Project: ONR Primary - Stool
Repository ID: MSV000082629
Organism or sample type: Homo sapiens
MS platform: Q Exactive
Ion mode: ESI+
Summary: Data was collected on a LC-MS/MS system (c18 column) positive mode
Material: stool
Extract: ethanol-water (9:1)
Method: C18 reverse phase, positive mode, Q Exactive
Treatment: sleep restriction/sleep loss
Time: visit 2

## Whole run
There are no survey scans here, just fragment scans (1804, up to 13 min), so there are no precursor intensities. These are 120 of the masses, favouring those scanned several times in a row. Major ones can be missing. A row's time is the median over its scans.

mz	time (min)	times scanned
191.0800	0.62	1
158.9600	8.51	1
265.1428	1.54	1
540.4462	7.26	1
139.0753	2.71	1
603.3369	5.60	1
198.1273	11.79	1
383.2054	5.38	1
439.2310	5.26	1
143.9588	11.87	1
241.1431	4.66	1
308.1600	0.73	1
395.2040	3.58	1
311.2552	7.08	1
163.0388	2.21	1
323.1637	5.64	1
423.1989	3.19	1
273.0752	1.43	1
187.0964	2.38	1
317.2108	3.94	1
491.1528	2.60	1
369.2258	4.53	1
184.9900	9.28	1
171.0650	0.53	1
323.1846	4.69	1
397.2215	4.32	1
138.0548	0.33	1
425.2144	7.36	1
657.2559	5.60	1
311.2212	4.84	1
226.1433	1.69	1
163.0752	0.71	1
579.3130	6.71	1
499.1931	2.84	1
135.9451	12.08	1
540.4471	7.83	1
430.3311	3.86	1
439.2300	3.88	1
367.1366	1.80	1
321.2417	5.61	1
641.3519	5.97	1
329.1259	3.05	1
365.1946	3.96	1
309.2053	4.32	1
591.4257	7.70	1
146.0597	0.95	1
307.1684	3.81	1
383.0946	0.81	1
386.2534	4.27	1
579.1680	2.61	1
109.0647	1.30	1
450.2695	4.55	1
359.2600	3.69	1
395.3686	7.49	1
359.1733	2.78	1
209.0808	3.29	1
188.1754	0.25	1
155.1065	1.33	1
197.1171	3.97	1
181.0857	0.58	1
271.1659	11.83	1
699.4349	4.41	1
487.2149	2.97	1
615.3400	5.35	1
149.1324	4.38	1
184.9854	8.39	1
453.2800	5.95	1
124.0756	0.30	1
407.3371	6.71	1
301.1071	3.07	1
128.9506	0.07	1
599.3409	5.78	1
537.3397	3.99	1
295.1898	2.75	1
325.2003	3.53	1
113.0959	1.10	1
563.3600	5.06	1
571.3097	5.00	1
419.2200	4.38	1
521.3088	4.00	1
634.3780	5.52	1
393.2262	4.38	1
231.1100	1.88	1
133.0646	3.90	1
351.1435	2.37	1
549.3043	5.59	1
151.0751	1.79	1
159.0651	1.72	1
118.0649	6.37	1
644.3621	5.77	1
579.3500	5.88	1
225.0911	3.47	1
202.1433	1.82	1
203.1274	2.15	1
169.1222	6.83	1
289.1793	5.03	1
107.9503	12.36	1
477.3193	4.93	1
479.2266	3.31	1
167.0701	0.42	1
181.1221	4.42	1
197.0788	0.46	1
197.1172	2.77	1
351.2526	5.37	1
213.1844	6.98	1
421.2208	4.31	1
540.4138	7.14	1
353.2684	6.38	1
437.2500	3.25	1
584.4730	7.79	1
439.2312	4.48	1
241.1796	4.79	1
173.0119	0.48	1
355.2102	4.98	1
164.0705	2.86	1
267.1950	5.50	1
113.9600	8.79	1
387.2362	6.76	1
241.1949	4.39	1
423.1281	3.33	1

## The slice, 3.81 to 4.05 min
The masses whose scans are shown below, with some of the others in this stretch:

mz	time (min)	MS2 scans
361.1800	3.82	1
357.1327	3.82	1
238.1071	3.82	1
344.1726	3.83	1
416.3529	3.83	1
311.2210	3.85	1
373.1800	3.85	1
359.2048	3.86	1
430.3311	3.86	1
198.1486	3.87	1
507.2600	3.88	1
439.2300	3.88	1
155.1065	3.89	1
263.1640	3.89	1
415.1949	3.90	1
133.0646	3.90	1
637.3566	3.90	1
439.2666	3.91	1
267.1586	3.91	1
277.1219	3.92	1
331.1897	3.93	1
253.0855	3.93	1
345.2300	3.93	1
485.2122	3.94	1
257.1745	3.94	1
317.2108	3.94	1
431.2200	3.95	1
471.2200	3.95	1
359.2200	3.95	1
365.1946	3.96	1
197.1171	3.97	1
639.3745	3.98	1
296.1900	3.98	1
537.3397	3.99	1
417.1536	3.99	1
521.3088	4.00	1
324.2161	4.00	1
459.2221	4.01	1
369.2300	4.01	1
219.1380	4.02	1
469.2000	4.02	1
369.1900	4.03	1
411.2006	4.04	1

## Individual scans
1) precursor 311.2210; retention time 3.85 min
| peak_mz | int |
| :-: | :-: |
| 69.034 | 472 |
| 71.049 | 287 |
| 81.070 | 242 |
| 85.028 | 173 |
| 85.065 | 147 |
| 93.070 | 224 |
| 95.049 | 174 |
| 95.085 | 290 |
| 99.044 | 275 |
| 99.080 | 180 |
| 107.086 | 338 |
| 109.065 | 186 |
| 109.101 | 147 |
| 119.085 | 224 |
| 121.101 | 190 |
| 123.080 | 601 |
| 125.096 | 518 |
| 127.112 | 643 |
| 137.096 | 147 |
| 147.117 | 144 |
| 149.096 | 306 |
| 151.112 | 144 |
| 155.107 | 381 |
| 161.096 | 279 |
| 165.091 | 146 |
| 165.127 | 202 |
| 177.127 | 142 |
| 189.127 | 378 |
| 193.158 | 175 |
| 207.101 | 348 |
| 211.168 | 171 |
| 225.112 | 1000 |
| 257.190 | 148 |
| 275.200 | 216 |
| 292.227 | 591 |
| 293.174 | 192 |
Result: Ion formula C18H31O4+; adduct and structure open.
Assigned peaks: 69.034: C4H5O+; 71.049: C4H7O+; 81.070: C6H9+; 85.028: C4H5O2+; 85.065: C5H9O+; 93.070: C7H9+; 95.049: C6H7O+; 95.085: C7H11+; 99.044: C5H7O2+; 99.080: C6H11O+; 107.086: C8H11+; 109.065: C7H9O+; 109.101: C8H13+; 119.085: C9H11+; 127.112: C8H15O+; 137.096: C9H13O+; 147.117: C11H15+; 149.096: C10H13O+; 151.112: C10H15O+; 155.107: C9H15O2+; 161.096: C11H13O+; 165.091: C10H13O2+; 165.127: C11H17O+; 177.127: C12H17O+; 193.158: C13H21O+; 225.112: C12H17O4+ loss of C6H14; 257.190: C18H25O+ loss of 3 H2O; 275.200: C18H27O2+ loss of 2 H2O

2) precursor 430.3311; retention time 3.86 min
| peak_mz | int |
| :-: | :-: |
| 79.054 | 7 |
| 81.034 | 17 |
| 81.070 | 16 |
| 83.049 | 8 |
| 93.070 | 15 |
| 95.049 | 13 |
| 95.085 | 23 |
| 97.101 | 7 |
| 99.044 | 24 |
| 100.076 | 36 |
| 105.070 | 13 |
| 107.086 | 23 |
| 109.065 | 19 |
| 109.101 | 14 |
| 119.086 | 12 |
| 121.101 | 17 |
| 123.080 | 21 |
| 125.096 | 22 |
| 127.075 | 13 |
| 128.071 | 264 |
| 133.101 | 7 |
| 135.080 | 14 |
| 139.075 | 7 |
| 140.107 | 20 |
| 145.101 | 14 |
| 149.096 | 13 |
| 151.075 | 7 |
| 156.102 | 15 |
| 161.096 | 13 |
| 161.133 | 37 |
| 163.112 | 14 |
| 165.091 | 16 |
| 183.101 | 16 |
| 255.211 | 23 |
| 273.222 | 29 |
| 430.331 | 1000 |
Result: Ion formula C27H44NO3+; adduct and structure open.
Assigned peaks: 81.034: C5H5O+; 81.070: C6H9+; 93.070: C7H9+; 95.049: C6H7O+; 95.085: C7H11+; 99.044: C5H7O2+; 100.076: C5H10NO+; 105.070: C8H9+; 107.086: C8H11+; 109.065: C7H9O+; 109.101: C8H13+; 119.086: C9H11+; 127.075: C7H11O2+; 128.071: C6H10NO2+; 140.107: C8H14NO+; 145.101: C11H13+; 149.096: C10H13O+; 156.102: C8H14NO2+; 161.096: C11H13O+; 161.133: C12H17+; 163.112: C11H15O+; 165.091: C10H13O2+; 183.101: C10H15O3+; 255.211: C19H27+; 273.222: C19H29O+; 430.331: precursor

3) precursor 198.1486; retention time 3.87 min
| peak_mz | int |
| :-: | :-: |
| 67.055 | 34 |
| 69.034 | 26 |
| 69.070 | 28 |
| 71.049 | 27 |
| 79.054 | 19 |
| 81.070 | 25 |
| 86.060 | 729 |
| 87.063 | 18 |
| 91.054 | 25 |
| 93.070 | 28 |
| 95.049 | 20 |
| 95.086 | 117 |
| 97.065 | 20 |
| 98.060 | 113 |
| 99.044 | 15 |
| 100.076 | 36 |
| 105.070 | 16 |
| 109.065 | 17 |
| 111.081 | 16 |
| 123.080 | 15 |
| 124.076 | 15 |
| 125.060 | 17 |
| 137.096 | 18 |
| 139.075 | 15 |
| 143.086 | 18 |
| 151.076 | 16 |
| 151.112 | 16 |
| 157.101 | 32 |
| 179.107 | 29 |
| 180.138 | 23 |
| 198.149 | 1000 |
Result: Ion formula C11H20NO2+; adduct and structure open.
Assigned peaks: 67.055: C5H7+; 86.060: C4H8NO+; 95.086: C7H11+; 98.060: C5H8NO+; 100.076: C5H10NO+ loss of C6H10O; 198.149: precursor

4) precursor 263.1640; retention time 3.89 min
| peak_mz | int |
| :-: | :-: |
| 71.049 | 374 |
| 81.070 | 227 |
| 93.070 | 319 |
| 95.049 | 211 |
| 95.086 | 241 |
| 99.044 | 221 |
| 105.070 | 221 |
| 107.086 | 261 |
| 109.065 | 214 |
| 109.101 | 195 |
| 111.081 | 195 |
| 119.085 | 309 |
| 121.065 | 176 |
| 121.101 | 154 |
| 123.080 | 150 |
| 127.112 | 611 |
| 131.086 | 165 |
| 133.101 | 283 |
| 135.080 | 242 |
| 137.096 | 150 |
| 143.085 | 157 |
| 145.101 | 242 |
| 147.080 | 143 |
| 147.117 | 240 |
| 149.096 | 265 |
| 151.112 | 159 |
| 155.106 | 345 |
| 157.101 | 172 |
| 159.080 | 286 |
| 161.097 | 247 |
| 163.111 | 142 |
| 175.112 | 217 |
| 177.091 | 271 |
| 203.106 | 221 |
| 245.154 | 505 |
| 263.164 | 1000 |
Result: Ion formula C16H23O3+; adduct and structure open.
Assigned peaks: 71.049: C4H7O+; 81.070: C6H9+; 93.070: C7H9+; 95.049: C6H7O+; 95.086: C7H11+; 99.044: C5H7O2+; 105.070: C8H9+; 107.086: C8H11+; 109.065: C7H9O+; 109.101: C8H13+; 111.081: C7H11O+; 119.085: C9H11+; 121.065: C8H9O+; 127.112: C8H15O+; 131.086: C10H11+; 133.101: C10H13+; 137.096: C9H13O+; 143.085: C11H11+; 145.101: C11H13+; 147.080: C10H11O+; 147.117: C11H15+; 149.096: C10H13O+; 151.112: C10H15O+; 155.106: C9H15O2+; 157.101: C12H13+; 159.080: C11H11O+; 161.097: C11H13O+; 163.111: C11H15O+; 175.112: C12H15O+ loss of C4H8O2; 177.091: C11H13O2+ loss of C5H10O; 203.106: C13H15O2+ loss of C3H8O; 245.154: C16H21O2+ loss of H2O; 263.164: precursor

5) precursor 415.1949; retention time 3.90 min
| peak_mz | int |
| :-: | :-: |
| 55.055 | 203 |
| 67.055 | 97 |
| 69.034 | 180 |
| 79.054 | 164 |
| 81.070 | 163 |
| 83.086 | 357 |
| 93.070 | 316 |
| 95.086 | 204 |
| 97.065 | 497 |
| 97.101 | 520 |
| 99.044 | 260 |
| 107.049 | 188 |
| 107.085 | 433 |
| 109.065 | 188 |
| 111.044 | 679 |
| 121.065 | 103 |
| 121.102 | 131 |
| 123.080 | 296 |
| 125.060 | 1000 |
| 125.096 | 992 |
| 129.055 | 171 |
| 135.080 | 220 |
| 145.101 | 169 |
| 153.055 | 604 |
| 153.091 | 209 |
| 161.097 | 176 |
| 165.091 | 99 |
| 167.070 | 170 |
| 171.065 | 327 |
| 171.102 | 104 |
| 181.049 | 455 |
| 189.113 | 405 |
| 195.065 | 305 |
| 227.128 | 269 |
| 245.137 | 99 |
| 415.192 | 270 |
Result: Fragments with one fitting formula: 171.102 C9H15O3+, 171.065 C8H11O4+, 165.091 C10H13O2+, 153.091 C9H13O2+, 153.055 C8H9O3+, 145.101 C11H13+, 129.055 C6H9O3+, 125.060 C7H9O2+, 121.065 C8H9O+, 111.044 C6H7O2+, 109.065 C7H9O+, 107.085 C8H11+, 107.049 C7H7O+, 99.044 C5H7O2+, 97.101 C7H13+, 97.065 C6H9O+, 95.086 C7H11+, 93.070 C7H9+, 83.086 C6H11+, 81.070 C6H9+, 79.054 C6H7+, 69.034 C4H5O+, 67.055 C5H7+, 55.055 C4H7+. Tentative formulas, best first: C20H31O9+, score 0.39. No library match.

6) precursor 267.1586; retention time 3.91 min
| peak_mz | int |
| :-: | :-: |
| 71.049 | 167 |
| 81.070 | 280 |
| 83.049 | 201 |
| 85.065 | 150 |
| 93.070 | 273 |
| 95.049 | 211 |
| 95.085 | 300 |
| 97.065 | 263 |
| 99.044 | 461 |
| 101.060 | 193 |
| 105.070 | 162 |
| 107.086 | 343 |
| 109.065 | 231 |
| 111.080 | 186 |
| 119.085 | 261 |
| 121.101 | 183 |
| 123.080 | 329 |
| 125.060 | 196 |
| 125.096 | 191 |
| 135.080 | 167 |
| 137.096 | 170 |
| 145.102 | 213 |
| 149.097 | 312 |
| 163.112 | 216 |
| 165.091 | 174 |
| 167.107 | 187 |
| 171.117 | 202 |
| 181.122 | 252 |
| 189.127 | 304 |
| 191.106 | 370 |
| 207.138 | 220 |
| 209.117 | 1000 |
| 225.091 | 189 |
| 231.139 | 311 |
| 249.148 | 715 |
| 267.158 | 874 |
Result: Ion formula C15H23O4+; adduct and structure open.
Assigned peaks: 71.049: C4H7O+; 81.070: C6H9+; 83.049: C5H7O+; 85.065: C5H9O+; 93.070: C7H9+; 95.049: C6H7O+; 95.085: C7H11+; 97.065: C6H9O+; 99.044: C5H7O2+; 101.060: C5H9O2+; 105.070: C8H9+; 107.086: C8H11+; 109.065: C7H9O+; 111.080: C7H11O+; 119.085: C9H11+; 125.060: C7H9O2+; 137.096: C9H13O+; 145.102: C11H13+; 149.097: C10H13O+; 163.112: C11H15O+; 165.091: C10H13O2+; 167.107: C10H15O2+; 171.117: C13H15+; 181.122: C11H17O2+ loss of C4H6O2; 189.127: C13H17O+ loss of C2H6O3; 191.106: C12H15O2+ loss of C3H8O2; 207.138: C13H19O2+ loss of C2H4O2; 209.117: C12H17O3+ loss of C3H6O; 231.139: C15H19O2+ loss of 2 H2O; 249.148: C15H21O3+ loss of H2O; 267.158: precursor

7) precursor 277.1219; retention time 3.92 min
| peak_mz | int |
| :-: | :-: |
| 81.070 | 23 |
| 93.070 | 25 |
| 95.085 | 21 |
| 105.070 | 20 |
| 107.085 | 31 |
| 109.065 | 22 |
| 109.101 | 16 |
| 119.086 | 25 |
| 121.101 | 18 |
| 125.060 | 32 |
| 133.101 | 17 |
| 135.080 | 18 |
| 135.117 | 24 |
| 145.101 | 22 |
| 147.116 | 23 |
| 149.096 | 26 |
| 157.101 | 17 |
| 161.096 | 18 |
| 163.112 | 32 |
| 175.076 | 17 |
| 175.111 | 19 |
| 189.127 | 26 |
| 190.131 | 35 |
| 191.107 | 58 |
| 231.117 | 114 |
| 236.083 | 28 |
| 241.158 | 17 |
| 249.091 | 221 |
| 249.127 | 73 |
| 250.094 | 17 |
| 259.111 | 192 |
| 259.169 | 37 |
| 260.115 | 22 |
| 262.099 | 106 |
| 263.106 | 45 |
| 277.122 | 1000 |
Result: Ion formula C19H17O2+; adduct and structure open.
Assigned peaks: 81.070: C6H9+; 93.070: C7H9+; 95.085: C7H11+; 105.070: C8H9+; 107.085: C8H11+; 109.065: C7H9O+; 119.086: C9H11+; 125.060: C7H9O2+; 145.101: C11H13+; 157.101: C12H13+; 161.096: C11H13O+; 175.076: C11H11O2+; 231.117: C18H15+ loss of CH2O2; 236.083: C16H12O2+•; 249.091: C17H13O2+ loss of C2H4; 249.127: C18H17O+ loss of CO; 259.111: C19H15O+ loss of H2O; 262.099: C18H14O2+•; 263.106: C18H15O2+ loss of CH2; 277.122: precursor

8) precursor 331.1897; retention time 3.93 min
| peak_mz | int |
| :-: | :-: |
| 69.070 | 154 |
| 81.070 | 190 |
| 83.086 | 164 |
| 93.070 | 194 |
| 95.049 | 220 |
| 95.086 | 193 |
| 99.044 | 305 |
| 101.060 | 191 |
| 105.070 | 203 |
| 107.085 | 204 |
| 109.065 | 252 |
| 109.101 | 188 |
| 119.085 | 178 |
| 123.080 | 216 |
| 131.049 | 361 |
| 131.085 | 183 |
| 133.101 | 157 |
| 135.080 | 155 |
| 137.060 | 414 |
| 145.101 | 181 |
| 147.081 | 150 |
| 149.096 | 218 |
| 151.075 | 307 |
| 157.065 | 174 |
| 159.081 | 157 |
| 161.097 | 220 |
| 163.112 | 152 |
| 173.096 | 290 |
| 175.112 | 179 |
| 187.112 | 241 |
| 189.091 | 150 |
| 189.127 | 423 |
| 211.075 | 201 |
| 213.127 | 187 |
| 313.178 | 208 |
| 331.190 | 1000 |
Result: Ion formula C20H27O4+; adduct and structure open.
Assigned peaks: 69.070: C5H9+; 81.070: C6H9+; 83.086: C6H11+; 93.070: C7H9+; 95.049: C6H7O+; 95.086: C7H11+; 99.044: C5H7O2+; 101.060: C5H9O2+; 105.070: C8H9+; 107.085: C8H11+; 109.065: C7H9O+; 109.101: C8H13+; 119.085: C9H11+; 131.049: C9H7O+; 131.085: C10H11+; 133.101: C10H13+; 137.060: C8H9O2+; 145.101: C11H13+; 147.081: C10H11O+; 149.096: C10H13O+; 151.075: C9H11O2+; 157.065: C11H9O+; 159.081: C11H11O+; 161.097: C11H13O+; 163.112: C11H15O+; 173.096: C12H13O+; 175.112: C12H15O+; 187.112: C13H15O+; 189.091: C12H13O2+; 189.127: C13H17O+; 213.127: C15H17O+; 331.190: precursor

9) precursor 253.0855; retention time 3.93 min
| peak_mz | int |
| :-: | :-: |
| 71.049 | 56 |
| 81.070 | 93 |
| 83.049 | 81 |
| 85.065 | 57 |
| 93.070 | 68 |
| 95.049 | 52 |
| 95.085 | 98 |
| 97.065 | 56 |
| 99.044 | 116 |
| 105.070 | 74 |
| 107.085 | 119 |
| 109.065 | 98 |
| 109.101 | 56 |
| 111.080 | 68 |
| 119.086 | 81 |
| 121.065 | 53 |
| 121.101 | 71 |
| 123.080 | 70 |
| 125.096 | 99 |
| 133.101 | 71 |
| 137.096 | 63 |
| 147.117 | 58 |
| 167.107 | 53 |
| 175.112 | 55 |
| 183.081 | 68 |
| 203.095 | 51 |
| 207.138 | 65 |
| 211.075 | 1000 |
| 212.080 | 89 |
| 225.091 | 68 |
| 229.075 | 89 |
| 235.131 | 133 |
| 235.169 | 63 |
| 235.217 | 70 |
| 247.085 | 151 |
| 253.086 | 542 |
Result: Tentative composition C16H13O3+.
Assigned peaks: 71.049: C4H7O+; 83.049: C5H7O+; 95.049: C6H7O+; 99.044: C5H7O2+; 105.070: C8H9+; 121.065: C8H9O+; 183.081: C13H11O+ loss of C3H2O2; 211.075: C14H11O2+ loss of C2H2O; 225.091: C15H13O2+ loss of CO; 253.086: precursor

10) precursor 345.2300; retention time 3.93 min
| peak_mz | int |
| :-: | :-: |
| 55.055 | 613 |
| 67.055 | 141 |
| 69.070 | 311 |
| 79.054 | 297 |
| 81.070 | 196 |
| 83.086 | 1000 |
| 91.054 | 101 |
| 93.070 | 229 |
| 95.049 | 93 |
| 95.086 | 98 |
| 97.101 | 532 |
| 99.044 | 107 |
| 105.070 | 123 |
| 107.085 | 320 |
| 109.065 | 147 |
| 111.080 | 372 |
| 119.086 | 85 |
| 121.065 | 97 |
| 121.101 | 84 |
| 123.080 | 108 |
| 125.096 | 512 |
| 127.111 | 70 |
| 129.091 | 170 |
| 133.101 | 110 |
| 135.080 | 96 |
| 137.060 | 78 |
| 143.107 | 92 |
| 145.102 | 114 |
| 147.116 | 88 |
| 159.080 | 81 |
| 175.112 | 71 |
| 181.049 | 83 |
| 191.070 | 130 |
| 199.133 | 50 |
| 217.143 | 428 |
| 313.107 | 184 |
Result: Fragments with one fitting formula: 143.107 C8H15O2+, 137.060 C8H9O2+, 133.101 C10H13+, 129.091 C7H13O2+, 127.111 C8H15O+, 121.065 C8H9O+, 119.086 C9H11+, 111.080 C7H11O+, 109.065 C7H9O+, 107.085 C8H11+, 105.070 C8H9+, 99.044 C5H7O2+, 97.101 C7H13+, 95.086 C7H11+, 95.049 C6H7O+, 93.070 C7H9+, 91.054 C7H7+, 83.086 C6H11+, 81.070 C6H9+, 79.054 C6H7+, 69.070 C5H9+, 67.055 C5H7+. No confident formula. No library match.

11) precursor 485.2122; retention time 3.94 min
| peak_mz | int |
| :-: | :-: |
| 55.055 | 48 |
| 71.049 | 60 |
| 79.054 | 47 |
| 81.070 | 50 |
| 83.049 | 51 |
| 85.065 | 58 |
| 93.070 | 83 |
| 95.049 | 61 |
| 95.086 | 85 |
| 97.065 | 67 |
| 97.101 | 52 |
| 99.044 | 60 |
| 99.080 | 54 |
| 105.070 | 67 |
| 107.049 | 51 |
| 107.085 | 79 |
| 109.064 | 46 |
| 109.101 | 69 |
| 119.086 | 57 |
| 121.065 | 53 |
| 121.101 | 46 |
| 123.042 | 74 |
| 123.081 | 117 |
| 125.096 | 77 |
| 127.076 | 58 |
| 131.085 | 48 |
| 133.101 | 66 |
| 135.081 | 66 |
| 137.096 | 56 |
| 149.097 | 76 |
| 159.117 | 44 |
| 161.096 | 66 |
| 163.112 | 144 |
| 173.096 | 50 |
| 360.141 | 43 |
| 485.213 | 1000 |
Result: Fragments with one fitting formula: 163.112 C11H15O+, 159.117 C12H15+, 149.097 C10H13O+, 137.096 C9H13O+, 133.101 C10H13+, 131.085 C10H11+, 127.076 C7H11O2+, 121.065 C8H9O+, 119.086 C9H11+, 109.101 C8H13+, 109.064 C7H9O+, 107.085 C8H11+, 107.049 C7H7O+, 105.070 C8H9+, 99.080 C6H11O+, 99.044 C5H7O2+, 97.101 C7H13+, 97.065 C6H9O+, 95.086 C7H11+, 95.049 C6H7O+, 93.070 C7H9+, 85.065 C5H9O+, 83.049 C5H7O+, 81.070 C6H9+, 79.054 C6H7+, 71.049 C4H7O+, 55.055 C4H7+. No confident formula. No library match.

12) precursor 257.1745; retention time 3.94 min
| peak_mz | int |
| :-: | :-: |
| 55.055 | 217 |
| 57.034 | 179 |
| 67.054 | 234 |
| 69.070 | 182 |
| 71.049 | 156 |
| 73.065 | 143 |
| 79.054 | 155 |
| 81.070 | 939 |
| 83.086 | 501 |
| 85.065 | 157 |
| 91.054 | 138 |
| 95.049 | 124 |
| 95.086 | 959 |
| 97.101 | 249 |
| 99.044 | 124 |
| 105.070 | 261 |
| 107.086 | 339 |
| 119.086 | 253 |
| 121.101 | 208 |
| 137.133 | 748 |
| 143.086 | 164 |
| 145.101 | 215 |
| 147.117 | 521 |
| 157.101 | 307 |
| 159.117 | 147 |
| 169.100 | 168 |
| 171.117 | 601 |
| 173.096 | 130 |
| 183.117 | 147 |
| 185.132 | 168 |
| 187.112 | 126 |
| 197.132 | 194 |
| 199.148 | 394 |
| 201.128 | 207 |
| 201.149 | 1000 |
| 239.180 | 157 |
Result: Ion formula C14H25O4+; adduct and structure open.
Assigned peaks: 55.055: C4H7+; 57.034: C3H5O+; 67.054: C5H7+; 69.070: C5H9+; 71.049: C4H7O+; 73.065: C4H9O+; 79.054: C6H7+; 81.070: C6H9+; 83.086: C6H11+; 85.065: C5H9O+; 91.054: C7H7+; 95.049: C6H7O+; 95.086: C7H11+; 97.101: C7H13+; 99.044: C5H7O2+; 105.070: C8H9+; 107.086: C8H11+; 119.086: C9H11+; 137.133: C10H17+; 143.086: C11H11+; 145.101: C11H13+; 147.117: C11H15+; 157.101: C12H13+; 159.117: C12H15+; 169.100: C13H13+; 171.117: C13H15+; 173.096: C12H13O+; 185.132: C14H17+; 187.112: C13H15O+; 201.149: C11H21O3+ loss of C3H4O

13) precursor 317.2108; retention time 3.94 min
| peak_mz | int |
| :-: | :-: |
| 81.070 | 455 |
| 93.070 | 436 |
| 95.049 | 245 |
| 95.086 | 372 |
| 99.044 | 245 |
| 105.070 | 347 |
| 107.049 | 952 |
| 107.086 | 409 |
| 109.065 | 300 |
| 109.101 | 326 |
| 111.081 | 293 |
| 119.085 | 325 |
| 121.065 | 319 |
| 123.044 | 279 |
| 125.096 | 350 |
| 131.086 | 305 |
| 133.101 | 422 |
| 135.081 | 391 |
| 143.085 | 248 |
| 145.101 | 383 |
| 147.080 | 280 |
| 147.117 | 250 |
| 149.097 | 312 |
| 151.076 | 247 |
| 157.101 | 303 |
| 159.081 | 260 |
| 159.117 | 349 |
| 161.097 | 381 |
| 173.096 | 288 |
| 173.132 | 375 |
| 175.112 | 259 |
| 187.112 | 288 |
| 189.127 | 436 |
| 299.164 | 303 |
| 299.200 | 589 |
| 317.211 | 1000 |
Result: Likely formula C20H28O3 ([M+H]+, ion C20H29O3+).
Candidates for C20H28O3 [M+H]+, with the chance of each: 0.40 hydroxyretinoate, CC(C=CC1=C(C)C(O)CCC1(C)C)=CC=CC(C)=CC(=O)O; 0.15 CC(C=C=C1C(C)(C)CC(O)CC1(C)O)=CC=CC(C)=CC=O; 0.03 3,7,11,11-tetramethyl-10,15-dioxohexadeca-2,4,6,8-tetraenal, CC(=O)CCCC(C)(C)C(=O)C=CC(C)=CC=CC(C)=CC=O; 0.03 CC(C)c1ccc2c(c1)C(O)CC1C(C)(C(=O)O)CCCC21C; 0.39 none of these
Assigned peaks: 81.070: C6H9+; 93.070: C7H9+; 95.049: C6H7O+; 95.086: C7H11+; 99.044: C5H7O2+; 105.070: C8H9+; 107.049: C7H7O+; 107.086: C8H11+; 109.065: C7H9O+; 109.101: C8H13+; 111.081: C7H11O+; 119.085: C9H11+; 121.065: C8H9O+; 123.044: C7H7O2+; 131.086: C10H11+; 133.101: C10H13+; 143.085: C11H11+; 145.101: C11H13+; 147.080: C10H11O+; 147.117: C11H15+; 149.097: C10H13O+; 151.076: C9H11O2+; 157.101: C12H13+; 159.081: C11H11O+; 159.117: C12H15+; 161.097: C11H13O+; 173.096: C12H13O+; 173.132: C13H17+; 175.112: C12H15O+; 187.112: C13H15O+; 189.127: C13H17O+; 299.200: C20H27O2+ loss of H2O; 317.211: precursor

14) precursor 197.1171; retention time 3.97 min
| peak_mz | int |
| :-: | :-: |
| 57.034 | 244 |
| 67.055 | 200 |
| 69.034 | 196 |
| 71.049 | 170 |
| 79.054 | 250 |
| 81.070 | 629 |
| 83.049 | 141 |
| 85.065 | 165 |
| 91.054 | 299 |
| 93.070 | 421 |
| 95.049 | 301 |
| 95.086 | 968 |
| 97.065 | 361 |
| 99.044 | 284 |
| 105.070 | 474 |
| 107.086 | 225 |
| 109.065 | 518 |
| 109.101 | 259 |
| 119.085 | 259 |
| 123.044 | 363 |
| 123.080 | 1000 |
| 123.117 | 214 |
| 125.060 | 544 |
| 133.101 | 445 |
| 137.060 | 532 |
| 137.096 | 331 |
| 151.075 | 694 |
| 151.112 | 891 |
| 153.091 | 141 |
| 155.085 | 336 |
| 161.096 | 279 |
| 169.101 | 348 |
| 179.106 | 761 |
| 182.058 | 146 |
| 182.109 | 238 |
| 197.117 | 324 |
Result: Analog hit: 5-(6-Methyl-6-hydroxyheptyl)furan-2(5H)-one | CC(C)(O)CCCCCC1C=CC(=O)O1 | [M+H-H2O]+ | delta +1.9793 | +O -CH2. (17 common, 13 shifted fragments) That gives C11H17O3+. The link is tentative.
Assigned peaks: 57.034: C3H5O+; 67.055: C5H7+; 69.034: C4H5O+; 71.049: C4H7O+; 79.054: C6H7+; 81.070: C6H9+; 83.049: C5H7O+; 85.065: C5H9O+; 93.070: C7H9+; 95.049: C6H7O+; 95.086: C7H11+; 97.065: C6H9O+; 99.044: C5H7O2+ loss of C6H10O; 105.070: C8H9+ loss of C3H8O3; 107.086: C8H11+ loss of C3H6O3; 109.065: C7H9O+ loss of C4H8O2; 109.101: C8H13+ loss of C3H4O3; 119.085: C9H11+ loss of C2H6O3; 123.044: C7H7O2+ loss of C4H10O; 123.117: C9H15+ loss of C2H2O3; 125.060: C7H9O2+ loss of C4H8O; 133.101: C10H13+ loss of CH2O2 + H2O; 137.060: C8H9O2+ loss of C3H8O; 137.096: C9H13O+ loss of C2H4O2; 151.075: C9H11O2+ loss of C2H6O; 151.112: C10H15O+ loss of CH2O2; 153.091: C9H13O2+ loss of C2H4O; 161.096: C11H13O+ loss of 2 H2O; 179.106: C11H15O2+ loss of H2O; 197.117: precursor

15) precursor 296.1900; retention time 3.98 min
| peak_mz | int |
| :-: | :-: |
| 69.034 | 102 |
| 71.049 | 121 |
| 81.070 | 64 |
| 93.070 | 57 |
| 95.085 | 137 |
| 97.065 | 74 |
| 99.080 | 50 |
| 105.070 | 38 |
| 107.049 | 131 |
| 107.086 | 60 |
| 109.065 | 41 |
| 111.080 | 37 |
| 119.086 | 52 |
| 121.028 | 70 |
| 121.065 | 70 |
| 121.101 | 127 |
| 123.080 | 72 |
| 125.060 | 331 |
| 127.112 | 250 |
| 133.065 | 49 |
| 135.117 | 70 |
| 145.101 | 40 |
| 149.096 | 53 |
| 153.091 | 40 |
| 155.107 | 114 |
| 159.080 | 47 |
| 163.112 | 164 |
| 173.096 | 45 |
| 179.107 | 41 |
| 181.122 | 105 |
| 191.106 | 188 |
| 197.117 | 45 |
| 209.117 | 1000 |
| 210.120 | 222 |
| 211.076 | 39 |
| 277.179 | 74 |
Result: Fragments with one fitting formula: 135.117 C10H15+, 119.086 C9H11+, 107.086 C8H11+, 95.085 C7H11+, 93.070 C7H9+, 81.070 C6H9+, 71.049 C4H7O+, 69.034 C4H5O+. No confident formula. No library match.

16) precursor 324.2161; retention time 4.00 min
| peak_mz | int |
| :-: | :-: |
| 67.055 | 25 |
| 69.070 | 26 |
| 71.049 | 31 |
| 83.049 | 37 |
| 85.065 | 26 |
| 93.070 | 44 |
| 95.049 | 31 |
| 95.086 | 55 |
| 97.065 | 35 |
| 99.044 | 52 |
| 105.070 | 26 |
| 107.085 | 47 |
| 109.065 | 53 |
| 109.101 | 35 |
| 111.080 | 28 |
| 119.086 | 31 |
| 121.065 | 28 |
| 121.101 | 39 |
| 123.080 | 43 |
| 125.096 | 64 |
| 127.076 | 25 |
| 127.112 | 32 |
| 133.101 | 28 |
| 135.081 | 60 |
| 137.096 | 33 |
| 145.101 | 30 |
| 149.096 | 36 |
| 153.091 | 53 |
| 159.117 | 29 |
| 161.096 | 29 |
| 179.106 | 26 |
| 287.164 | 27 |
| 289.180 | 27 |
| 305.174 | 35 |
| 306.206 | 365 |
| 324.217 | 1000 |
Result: Ion formula C18H30NO4+; adduct and structure open.
Assigned peaks: 67.055: C5H7+; 69.070: C5H9+; 71.049: C4H7O+; 83.049: C5H7O+; 85.065: C5H9O+; 93.070: C7H9+; 95.049: C6H7O+; 95.086: C7H11+; 97.065: C6H9O+; 99.044: C5H7O2+; 105.070: C8H9+; 107.085: C8H11+; 109.065: C7H9O+; 109.101: C8H13+; 111.080: C7H11O+; 119.086: C9H11+; 121.065: C8H9O+; 127.076: C7H11O2+; 127.112: C8H15O+; 133.101: C10H13+; 137.096: C9H13O+; 145.101: C11H13+; 149.096: C10H13O+; 153.091: C9H13O2+; 159.117: C12H15+; 161.096: C11H13O+; 179.106: C11H15O2+; 289.180: C18H25O3+ loss of H2O + NH3; 306.206: C18H28NO3+ loss of H2O; 324.217: precursor

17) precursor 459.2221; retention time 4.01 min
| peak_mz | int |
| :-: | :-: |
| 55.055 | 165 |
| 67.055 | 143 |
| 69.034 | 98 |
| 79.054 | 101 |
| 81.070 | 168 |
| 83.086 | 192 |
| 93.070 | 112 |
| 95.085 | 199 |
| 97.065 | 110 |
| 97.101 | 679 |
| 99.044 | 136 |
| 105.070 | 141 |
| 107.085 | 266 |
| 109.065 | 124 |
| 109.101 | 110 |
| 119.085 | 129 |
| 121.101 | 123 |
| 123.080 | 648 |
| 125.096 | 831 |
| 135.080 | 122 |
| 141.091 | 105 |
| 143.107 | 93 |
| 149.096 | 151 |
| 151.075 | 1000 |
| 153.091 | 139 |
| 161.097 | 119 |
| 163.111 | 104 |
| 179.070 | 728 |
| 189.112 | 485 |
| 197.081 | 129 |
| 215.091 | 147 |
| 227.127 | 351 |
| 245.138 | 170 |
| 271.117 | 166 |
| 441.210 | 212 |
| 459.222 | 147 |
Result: Likely formula C22H34O10 ([M+H]+, ion C22H35O10+).
Assigned peaks: 55.055: C4H7+; 67.055: C5H7+; 69.034: C4H5O+; 79.054: C6H7+; 81.070: C6H9+; 83.086: C6H11+; 93.070: C7H9+; 95.085: C7H11+; 97.065: C6H9O+; 97.101: C7H13+; 99.044: C5H7O2+; 105.070: C8H9+; 107.085: C8H11+; 109.065: C7H9O+; 109.101: C8H13+; 119.085: C9H11+; 141.091: C8H13O2+; 143.107: C8H15O2+; 149.096: C10H13O+; 151.075: C9H11O2+; 153.091: C9H13O2+; 161.097: C11H13O+; 163.111: C11H15O+; 179.070: C10H11O3+; 189.112: C9H17O4+; 197.081: C10H13O4+; 215.091: C10H15O5+; 227.127: C12H19O4+; 245.138: C12H21O5+; 271.117: C13H19O6+; 459.222: precursor

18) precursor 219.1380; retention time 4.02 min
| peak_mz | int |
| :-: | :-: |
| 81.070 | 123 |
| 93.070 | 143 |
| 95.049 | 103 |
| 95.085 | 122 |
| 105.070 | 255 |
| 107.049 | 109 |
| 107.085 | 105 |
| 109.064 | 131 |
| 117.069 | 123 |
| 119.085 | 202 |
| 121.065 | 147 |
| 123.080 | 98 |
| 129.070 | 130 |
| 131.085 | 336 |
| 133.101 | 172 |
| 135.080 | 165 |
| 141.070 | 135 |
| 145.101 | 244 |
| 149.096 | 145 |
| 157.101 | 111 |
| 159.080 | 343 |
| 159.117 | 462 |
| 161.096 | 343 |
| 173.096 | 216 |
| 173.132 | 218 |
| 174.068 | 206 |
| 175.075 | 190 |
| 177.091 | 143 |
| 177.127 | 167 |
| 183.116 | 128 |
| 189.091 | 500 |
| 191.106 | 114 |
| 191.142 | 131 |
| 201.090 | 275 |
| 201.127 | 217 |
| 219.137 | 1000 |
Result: Ion formula C14H19O2+; adduct and structure open.
Assigned peaks: 81.070: C6H9+; 93.070: C7H9+; 95.049: C6H7O+; 95.085: C7H11+; 105.070: C8H9+; 107.049: C7H7O+; 107.085: C8H11+; 109.064: C7H9O+; 117.069: C9H9+; 119.085: C9H11+; 121.065: C8H9O+ loss of C6H10O; 129.070: C10H9+ loss of C4H10O2; 131.085: C10H11+ loss of C4H8O2; 133.101: C10H13+ loss of C4H6O2; 141.070: C11H9+; 145.101: C11H13+ loss of C3H6O2; 149.096: C10H13O+ loss of C4H6O; 157.101: C12H13+ loss of C2H6O2; 159.080: C11H11O+ loss of C3H8O; 159.117: C12H15+ loss of C2H4O2; 161.096: C11H13O+ loss of C3H6O; 173.096: C12H13O+ loss of C2H6O; 173.132: C13H17+ loss of CH2O2; 175.075: C11H11O2+ loss of C3H8; 177.091: C11H13O2+ loss of C3H6; 177.127: C12H17O+ loss of C2H2O; 183.116: C14H15+ loss of 2 H2O; 189.091: C12H13O2+ loss of C2H6; 191.106: C12H15O2+ loss of C2H4; 191.142: C13H19O+ loss of CO; 201.127: C14H17O+ loss of H2O; 219.137: precursor

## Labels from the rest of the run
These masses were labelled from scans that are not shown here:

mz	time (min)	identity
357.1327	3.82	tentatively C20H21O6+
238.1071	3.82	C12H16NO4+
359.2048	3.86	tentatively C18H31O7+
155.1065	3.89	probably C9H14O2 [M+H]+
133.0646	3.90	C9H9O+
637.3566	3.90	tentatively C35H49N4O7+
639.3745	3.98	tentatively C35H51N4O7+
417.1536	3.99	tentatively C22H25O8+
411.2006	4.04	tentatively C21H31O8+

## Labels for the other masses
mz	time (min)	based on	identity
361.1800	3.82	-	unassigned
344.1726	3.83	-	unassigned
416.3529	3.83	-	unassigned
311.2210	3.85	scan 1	C18H31O4+
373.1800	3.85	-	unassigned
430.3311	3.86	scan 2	C27H44NO3+
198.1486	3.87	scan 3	C11H20NO2+
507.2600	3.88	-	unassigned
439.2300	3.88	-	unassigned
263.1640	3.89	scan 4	C16H23O3+
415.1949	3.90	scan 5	unassigned
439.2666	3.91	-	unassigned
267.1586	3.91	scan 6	C15H23O4+
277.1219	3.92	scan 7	C19H17O2+
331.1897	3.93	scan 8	C20H27O4+
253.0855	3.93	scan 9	tentatively C16H13O3+
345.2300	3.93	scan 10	unassigned
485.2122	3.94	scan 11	unassigned
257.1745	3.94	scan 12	C14H25O4+
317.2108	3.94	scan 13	probably C20H28O3 [M+H]+
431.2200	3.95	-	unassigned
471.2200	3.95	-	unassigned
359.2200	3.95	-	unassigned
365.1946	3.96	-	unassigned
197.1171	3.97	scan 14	C11H17O3+
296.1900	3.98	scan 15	unassigned
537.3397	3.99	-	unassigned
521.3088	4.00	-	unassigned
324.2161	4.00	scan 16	C18H30NO4+
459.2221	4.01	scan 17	probably C22H34O10 [M+H]+
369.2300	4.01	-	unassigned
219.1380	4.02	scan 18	C14H19O2+
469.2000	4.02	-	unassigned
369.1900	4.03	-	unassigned